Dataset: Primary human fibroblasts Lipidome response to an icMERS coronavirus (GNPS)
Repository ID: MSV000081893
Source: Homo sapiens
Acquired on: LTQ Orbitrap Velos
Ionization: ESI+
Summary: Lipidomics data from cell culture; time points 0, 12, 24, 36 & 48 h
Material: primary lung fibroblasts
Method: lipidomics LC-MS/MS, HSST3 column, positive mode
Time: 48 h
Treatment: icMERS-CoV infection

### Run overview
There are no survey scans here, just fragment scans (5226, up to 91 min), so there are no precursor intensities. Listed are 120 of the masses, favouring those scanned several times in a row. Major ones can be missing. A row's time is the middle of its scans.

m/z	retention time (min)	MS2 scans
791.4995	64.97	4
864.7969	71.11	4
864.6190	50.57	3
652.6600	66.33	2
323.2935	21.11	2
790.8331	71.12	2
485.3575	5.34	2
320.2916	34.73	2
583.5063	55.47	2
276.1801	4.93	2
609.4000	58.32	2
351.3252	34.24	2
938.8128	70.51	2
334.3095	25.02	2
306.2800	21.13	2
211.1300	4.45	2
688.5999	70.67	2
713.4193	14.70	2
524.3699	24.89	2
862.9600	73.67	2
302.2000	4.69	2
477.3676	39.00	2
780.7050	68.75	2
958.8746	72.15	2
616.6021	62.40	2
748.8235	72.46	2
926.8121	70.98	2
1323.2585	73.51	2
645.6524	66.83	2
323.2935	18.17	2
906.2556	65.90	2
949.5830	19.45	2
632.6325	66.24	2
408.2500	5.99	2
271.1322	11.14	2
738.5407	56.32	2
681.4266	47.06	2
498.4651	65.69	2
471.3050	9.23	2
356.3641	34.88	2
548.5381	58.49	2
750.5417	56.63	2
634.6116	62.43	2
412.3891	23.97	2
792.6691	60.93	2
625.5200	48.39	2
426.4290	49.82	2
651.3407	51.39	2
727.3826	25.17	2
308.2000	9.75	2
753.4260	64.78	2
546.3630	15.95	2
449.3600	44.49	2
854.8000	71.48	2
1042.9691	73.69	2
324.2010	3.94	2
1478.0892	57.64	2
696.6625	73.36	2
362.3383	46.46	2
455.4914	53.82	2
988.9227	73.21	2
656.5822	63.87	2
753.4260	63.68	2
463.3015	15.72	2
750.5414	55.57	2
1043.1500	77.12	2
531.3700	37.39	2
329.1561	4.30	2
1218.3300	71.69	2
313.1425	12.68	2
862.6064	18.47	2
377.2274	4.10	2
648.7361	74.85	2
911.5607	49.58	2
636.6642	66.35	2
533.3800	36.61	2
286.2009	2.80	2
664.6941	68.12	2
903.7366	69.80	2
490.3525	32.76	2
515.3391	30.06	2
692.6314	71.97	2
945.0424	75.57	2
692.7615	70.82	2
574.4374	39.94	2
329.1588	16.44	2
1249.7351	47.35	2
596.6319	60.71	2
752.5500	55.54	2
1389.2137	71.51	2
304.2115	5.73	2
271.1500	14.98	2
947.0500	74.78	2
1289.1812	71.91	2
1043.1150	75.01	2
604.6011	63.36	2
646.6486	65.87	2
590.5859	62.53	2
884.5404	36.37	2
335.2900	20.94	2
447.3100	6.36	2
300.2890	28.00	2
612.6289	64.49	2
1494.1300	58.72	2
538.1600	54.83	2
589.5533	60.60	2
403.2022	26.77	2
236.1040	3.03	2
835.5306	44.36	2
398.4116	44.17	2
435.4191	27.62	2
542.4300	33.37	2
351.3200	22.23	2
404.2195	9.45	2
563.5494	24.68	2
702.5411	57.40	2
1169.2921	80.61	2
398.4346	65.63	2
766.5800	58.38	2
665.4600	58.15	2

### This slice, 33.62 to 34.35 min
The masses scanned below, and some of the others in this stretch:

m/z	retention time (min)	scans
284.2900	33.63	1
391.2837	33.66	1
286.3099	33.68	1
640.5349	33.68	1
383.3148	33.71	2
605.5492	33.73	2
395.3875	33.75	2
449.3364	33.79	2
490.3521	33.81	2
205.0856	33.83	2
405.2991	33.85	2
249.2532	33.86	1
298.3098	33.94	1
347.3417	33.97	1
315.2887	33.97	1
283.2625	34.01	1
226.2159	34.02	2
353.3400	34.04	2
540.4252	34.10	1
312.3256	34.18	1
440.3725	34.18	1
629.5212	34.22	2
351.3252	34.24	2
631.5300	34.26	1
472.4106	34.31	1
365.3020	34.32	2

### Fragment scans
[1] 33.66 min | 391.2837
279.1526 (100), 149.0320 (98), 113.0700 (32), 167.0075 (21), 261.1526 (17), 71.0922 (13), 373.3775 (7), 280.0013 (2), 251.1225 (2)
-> Ion formula probably C24H39O4+. A better scan would help confirm this. Some main peaks are unassigned, so the spectrum may be mixed.

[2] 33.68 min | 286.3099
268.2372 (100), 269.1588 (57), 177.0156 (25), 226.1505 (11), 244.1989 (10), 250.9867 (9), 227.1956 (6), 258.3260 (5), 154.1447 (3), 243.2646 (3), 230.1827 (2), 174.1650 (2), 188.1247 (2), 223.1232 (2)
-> Ion formula probably C18H40NO+. Some main peaks are unassigned, so the spectrum may be mixed.

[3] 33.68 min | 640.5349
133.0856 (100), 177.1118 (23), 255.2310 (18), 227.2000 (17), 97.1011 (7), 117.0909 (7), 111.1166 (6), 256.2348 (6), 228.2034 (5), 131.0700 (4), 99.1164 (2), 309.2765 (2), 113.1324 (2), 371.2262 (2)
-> [M+NH4]+ of C34H70O9; a weak lead is CCCCCCCCCCCCCCCCCCOCCOCCOCCOCCOCCOCCOCCOCCO or something close to it. Estimated probability 0.57. Class: Organooxygen compounds.
Annotated peaks:
  m/z 97.1011 C7H13+
  m/z 111.1166 C8H15+
  m/z 117.0909 C6H13O2+
  m/z 227.2000 C14H27O2+
  m/z 255.2310 C16H31O2+

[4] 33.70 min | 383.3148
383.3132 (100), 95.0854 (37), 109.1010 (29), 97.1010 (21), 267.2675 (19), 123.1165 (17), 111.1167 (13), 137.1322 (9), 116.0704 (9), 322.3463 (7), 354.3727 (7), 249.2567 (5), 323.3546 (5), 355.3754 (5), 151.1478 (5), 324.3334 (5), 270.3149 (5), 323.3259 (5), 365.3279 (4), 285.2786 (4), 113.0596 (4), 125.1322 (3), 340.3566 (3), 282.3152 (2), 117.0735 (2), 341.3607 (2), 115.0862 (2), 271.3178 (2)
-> Ion formula probably C23H43O4+. Estimated probability 0.56.
Annotated peaks:
  m/z 95.0854 C7H11+
  m/z 97.1010 C7H13+
  m/z 109.1010 C8H13+
  m/z 111.1167 C8H15+
  m/z 113.0596 C6H9O2+
  m/z 123.1165 C9H15+
  m/z 125.1322 C9H17+
  m/z 137.1322 C10H17+
  m/z 151.1478 C11H19+
  m/z 249.2567 C18H33+
  m/z 267.2675 C18H35O+
  m/z 285.2786 C18H37O2+ loss of C5H6O2
  m/z 383.3132 C23H43O4+ precursor

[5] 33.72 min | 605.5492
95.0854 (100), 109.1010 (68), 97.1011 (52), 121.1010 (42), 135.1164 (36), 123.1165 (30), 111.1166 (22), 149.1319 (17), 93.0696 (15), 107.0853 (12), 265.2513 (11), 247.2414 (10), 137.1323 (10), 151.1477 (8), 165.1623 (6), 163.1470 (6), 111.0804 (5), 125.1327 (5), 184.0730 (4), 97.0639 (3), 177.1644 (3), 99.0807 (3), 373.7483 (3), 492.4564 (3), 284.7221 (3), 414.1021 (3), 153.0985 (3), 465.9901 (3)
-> Composition C39H73O4+; not identified further. Estimated probability 1.00. Class: Glycerolipids.
Annotated peaks:
  m/z 93.0696 C7H9+
  m/z 95.0854 C7H11+
  m/z 97.1011 C7H13+
  m/z 107.0853 C8H11+
  m/z 109.1010 C8H13+
  m/z 111.0804 C7H11O+
  m/z 111.1166 C8H15+
  m/z 121.1010 C9H13+
  m/z 123.1165 C9H15+
  m/z 125.1327 C9H17+
  m/z 135.1164 C10H15+
  m/z 137.1323 C10H17+
  m/z 149.1319 C11H17+
  m/z 151.1477 C11H19+
  m/z 163.1470 C12H19+
  m/z 247.2414 C18H31+
  m/z 265.2513 C18H33O+

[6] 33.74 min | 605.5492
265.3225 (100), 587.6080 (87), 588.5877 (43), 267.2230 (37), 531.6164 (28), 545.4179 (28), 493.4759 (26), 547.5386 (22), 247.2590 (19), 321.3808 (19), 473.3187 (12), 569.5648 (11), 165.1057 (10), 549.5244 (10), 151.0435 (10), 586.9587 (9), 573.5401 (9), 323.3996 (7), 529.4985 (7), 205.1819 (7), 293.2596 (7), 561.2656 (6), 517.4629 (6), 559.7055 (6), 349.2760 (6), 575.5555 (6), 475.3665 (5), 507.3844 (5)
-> Composition C39H73O4+; not identified further. A better scan would help confirm this. Some main peaks are unassigned, so the spectrum may be mixed.

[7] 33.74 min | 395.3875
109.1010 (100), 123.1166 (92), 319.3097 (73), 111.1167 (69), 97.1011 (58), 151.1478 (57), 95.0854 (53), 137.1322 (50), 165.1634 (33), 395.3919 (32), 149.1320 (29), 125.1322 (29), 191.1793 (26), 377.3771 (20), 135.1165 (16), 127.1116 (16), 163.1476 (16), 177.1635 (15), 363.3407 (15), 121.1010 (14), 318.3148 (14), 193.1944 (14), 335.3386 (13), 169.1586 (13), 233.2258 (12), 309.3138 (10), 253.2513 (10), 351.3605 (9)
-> Ion C26H51O2+, likely [M+H]+ of C26H50O2; structure open. Estimated probability 0.80.
Annotated peaks:
  m/z 95.0854 C7H11+
  m/z 97.1011 C7H13+
  m/z 109.1010 C8H13+
  m/z 111.1167 C8H15+
  m/z 121.1010 C9H13+
  m/z 123.1166 C9H15+
  m/z 125.1322 C9H17+
  m/z 127.1116 C8H15O+
  m/z 135.1165 C10H15+
  m/z 137.1322 C10H17+
  m/z 149.1320 C11H17+
  m/z 151.1478 C11H19+
  m/z 163.1476 C12H19+
  m/z 165.1634 C12H21+
  m/z 169.1586 C11H21O+
  m/z 177.1635 C13H21+
  m/z 191.1793 C14H23+
  m/z 193.1944 C14H25+
  m/z 253.2513 C17H33O+
  m/z 309.3138 C21H41O+ loss of C5H10O
  m/z 351.3605 C24H47O+ loss of C2H4O
  m/z 377.3771 C26H49O+ loss of H2O
  m/z 395.3919 C26H51O2+ precursor

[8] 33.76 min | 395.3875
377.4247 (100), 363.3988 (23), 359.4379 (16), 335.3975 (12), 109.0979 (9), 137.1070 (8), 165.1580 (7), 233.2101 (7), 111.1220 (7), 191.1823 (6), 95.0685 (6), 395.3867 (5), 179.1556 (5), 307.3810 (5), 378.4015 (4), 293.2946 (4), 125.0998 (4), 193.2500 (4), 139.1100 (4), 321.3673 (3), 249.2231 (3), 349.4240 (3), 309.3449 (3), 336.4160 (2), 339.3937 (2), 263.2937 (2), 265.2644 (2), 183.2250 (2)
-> Composition C26H51O2+; not identified further. A better scan would help confirm this. Some main peaks are unassigned, so the spectrum may be mixed.

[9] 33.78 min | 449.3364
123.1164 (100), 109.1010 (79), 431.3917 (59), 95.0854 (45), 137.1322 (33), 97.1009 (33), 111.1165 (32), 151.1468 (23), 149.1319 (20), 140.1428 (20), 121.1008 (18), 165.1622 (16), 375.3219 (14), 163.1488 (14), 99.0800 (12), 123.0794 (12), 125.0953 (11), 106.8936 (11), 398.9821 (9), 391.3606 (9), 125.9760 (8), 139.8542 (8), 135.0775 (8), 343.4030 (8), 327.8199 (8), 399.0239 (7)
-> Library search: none. No formula scored well. By mass alone: 163.1488 C12H19+, 149.1319 C11H17+, 140.1428 C9H18N+, 137.1322 C10H17+, 123.1164 C9H15+, 121.1008 C9H13+, 111.1165 C8H15+, 109.1010 C8H13+, 97.1009 C7H13+, 95.0854 C7H11+.

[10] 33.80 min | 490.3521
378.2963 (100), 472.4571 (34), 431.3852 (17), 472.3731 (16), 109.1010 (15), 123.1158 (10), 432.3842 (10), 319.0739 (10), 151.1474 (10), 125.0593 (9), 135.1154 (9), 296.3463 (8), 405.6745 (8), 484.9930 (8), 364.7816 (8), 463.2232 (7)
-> Ion formula probably C29H48NO5+. A better scan would help confirm this.

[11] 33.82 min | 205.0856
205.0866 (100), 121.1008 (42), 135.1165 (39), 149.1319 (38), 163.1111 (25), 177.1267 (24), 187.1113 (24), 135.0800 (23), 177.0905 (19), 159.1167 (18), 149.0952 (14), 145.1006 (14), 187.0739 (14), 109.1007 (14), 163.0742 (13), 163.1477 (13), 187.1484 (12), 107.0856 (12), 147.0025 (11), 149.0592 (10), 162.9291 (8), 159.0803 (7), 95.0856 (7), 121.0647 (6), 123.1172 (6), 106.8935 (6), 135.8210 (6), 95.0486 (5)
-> Composition C12H13O3+; not identified further. A better scan would help confirm this.

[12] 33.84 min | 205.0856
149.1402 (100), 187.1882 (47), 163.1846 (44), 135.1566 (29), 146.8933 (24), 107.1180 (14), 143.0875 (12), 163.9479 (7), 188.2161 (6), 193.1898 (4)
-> Ion formula probably C12H13O3+. A better scan would help confirm this. Some main peaks are unassigned, so the spectrum may be mixed.

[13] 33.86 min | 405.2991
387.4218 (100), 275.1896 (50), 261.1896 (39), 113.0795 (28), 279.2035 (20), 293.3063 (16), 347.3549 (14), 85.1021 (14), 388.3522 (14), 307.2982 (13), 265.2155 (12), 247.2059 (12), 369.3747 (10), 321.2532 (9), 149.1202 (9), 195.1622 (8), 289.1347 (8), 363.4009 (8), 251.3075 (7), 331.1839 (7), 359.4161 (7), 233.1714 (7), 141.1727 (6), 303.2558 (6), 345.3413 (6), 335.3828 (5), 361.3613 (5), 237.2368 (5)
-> Composition C25H41O4+; not identified further. A better scan would help confirm this. Some main peaks are unassigned, so the spectrum may be mixed.

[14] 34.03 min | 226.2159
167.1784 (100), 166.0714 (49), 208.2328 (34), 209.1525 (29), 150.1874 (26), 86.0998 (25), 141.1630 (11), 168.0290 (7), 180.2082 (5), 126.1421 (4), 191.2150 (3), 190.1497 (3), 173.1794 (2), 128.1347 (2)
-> Ion formula probably C14H28NO+. Some main peaks are unassigned, so the spectrum may be mixed.

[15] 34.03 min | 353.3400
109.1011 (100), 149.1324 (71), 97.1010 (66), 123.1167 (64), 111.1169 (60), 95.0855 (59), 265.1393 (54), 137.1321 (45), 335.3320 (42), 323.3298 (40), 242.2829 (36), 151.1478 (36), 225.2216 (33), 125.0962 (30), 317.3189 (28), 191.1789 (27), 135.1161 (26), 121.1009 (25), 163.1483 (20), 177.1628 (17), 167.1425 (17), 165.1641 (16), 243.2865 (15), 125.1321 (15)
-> Ion C23H45O2+, likely [M+H]+ of C23H44O2; structure open. Estimated probability 0.88.
Annotated peaks:
  m/z 95.0855 C7H11+
  m/z 97.1010 C7H13+
  m/z 109.1011 C8H13+
  m/z 111.1169 C8H15+
  m/z 121.1009 C9H13+
  m/z 123.1167 C9H15+
  m/z 125.0962 C8H13O+
  m/z 125.1321 C9H17+
  m/z 135.1161 C10H15+
  m/z 137.1321 C10H17+
  m/z 149.1324 C11H17+
  m/z 151.1478 C11H19+
  m/z 163.1483 C12H19+
  m/z 165.1641 C12H21+
  m/z 167.1425 C11H19O+
  m/z 177.1628 C13H21+
  m/z 191.1789 C14H23+
  m/z 225.2216 C15H29O+
  m/z 317.3189 C23H41+ loss of 2 H2O
  m/z 323.3298 C22H43O+ loss of CH2O
  m/z 335.3320 C23H43O+ loss of H2O

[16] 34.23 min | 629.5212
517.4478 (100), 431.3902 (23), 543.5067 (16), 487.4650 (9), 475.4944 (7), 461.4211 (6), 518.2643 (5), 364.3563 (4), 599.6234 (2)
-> Likely inorganic or metal-containing ion. A better scan would help confirm this. Estimated probability 0.72.

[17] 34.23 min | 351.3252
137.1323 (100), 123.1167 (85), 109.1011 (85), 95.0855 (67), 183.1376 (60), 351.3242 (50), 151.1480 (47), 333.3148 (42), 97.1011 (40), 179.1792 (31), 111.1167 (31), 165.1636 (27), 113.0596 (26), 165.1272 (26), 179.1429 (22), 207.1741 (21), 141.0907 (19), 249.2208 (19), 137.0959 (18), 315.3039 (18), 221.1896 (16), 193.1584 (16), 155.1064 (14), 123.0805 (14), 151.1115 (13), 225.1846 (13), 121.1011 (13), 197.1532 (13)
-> Composition C23H43O2+; not identified further. Estimated probability 0.98.
Annotated peaks:
  m/z 95.0855 C7H11+
  m/z 97.1011 C7H13+
  m/z 109.1011 C8H13+
  m/z 111.1167 C8H15+
  m/z 113.0596 C6H9O2+
  m/z 121.1011 C9H13+
  m/z 123.0805 C8H11O+
  m/z 123.1167 C9H15+
  m/z 137.0959 C9H13O+
  m/z 137.1323 C10H17+
  m/z 141.0907 C8H13O2+
  m/z 151.1115 C10H15O+
  m/z 151.1480 C11H19+
  m/z 155.1064 C9H15O2+
  m/z 165.1272 C11H17O+
  m/z 165.1636 C12H21+
  m/z 179.1429 C12H19O+
  m/z 179.1792 C13H23+
  m/z 183.1376 C11H19O2+
  m/z 193.1584 C13H21O+
  m/z 197.1532 C12H21O2+
  m/z 207.1741 C14H23O+
  m/z 221.1896 C15H25O+
  m/z 225.1846 C14H25O2+
  m/z 249.2208 C17H29O+
  m/z 315.3039 C23H39+ loss of 2 H2O
  m/z 333.3148 C23H41O+ loss of H2O
  m/z 351.3242 C23H43O2+ precursor

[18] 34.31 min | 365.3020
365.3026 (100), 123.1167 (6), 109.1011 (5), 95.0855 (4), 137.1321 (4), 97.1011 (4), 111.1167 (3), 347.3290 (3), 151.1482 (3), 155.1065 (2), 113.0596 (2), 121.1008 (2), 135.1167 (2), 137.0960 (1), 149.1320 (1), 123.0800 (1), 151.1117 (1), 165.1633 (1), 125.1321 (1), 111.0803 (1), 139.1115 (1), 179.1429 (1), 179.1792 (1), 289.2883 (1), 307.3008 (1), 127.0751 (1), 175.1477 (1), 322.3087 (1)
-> Composition C23H41O3+; not identified further. Estimated probability 0.98.
Annotated peaks:
  m/z 95.0855 C7H11+
  m/z 97.1011 C7H13+
  m/z 109.1011 C8H13+
  m/z 111.0803 C7H11O+
  m/z 111.1167 C8H15+
  m/z 113.0596 C6H9O2+
  m/z 121.1008 C9H13+
  m/z 123.0800 C8H11O+
  m/z 123.1167 C9H15+
  m/z 125.1321 C9H17+
  m/z 127.0751 C7H11O2+
  m/z 135.1167 C10H15+
  m/z 137.0960 C9H13O+
  m/z 137.1321 C10H17+
  m/z 139.1115 C9H15O+
  m/z 149.1320 C11H17+
  m/z 151.1117 C10H15O+
  m/z 151.1482 C11H19+
  m/z 155.1065 C9H15O2+
  m/z 165.1633 C12H21+
  m/z 175.1477 C13H19+
  m/z 179.1429 C12H19O+
  m/z 179.1792 C13H23+
  m/z 289.2883 C21H37+ loss of C2H4O3
  m/z 307.3008 C21H39O+ loss of C2H2O2
  m/z 365.3026 C23H41O3+ precursor

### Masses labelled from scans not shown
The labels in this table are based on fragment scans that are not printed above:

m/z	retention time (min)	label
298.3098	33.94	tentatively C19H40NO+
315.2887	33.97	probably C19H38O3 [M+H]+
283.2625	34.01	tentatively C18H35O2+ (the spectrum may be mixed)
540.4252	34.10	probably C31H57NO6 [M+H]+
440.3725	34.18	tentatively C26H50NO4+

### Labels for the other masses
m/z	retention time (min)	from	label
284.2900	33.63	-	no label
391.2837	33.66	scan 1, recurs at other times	tentatively C24H39O4+ (the spectrum may be mixed) (perhaps background, or a peak's tail)
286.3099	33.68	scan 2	tentatively C18H40NO+ (the spectrum may be mixed)
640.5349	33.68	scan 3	tentatively CCCCCCCCCCCCCCCCCCOCCOCCOCCOCCOCCOCCOCCOCCO or an isomer, C34H70O9 [M+NH4]+, usually a lab contaminant
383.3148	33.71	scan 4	tentatively C23H43O4+
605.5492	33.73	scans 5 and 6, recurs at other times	C39H73O4+ (perhaps background, or a peak's tail)
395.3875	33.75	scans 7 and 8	probably C26H50O2 [M+H]+
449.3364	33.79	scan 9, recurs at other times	no label (perhaps background, or a peak's tail)
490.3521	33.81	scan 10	tentatively C29H48NO5+
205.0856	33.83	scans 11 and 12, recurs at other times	probably C12H13O3+ (perhaps background, or a peak's tail)
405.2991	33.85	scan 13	probably C25H41O4+ (the spectrum may be mixed)
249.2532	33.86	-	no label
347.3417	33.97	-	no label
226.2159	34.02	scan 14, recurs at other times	tentatively C14H28NO+ (the spectrum may be mixed) (perhaps background, or a peak's tail)
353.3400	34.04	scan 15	probably C23H44O2 [M+H]+
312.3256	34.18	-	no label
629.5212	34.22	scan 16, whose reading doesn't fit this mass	no label
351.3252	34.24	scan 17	C23H43O2+
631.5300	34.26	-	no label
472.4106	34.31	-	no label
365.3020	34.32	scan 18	C23H41O3+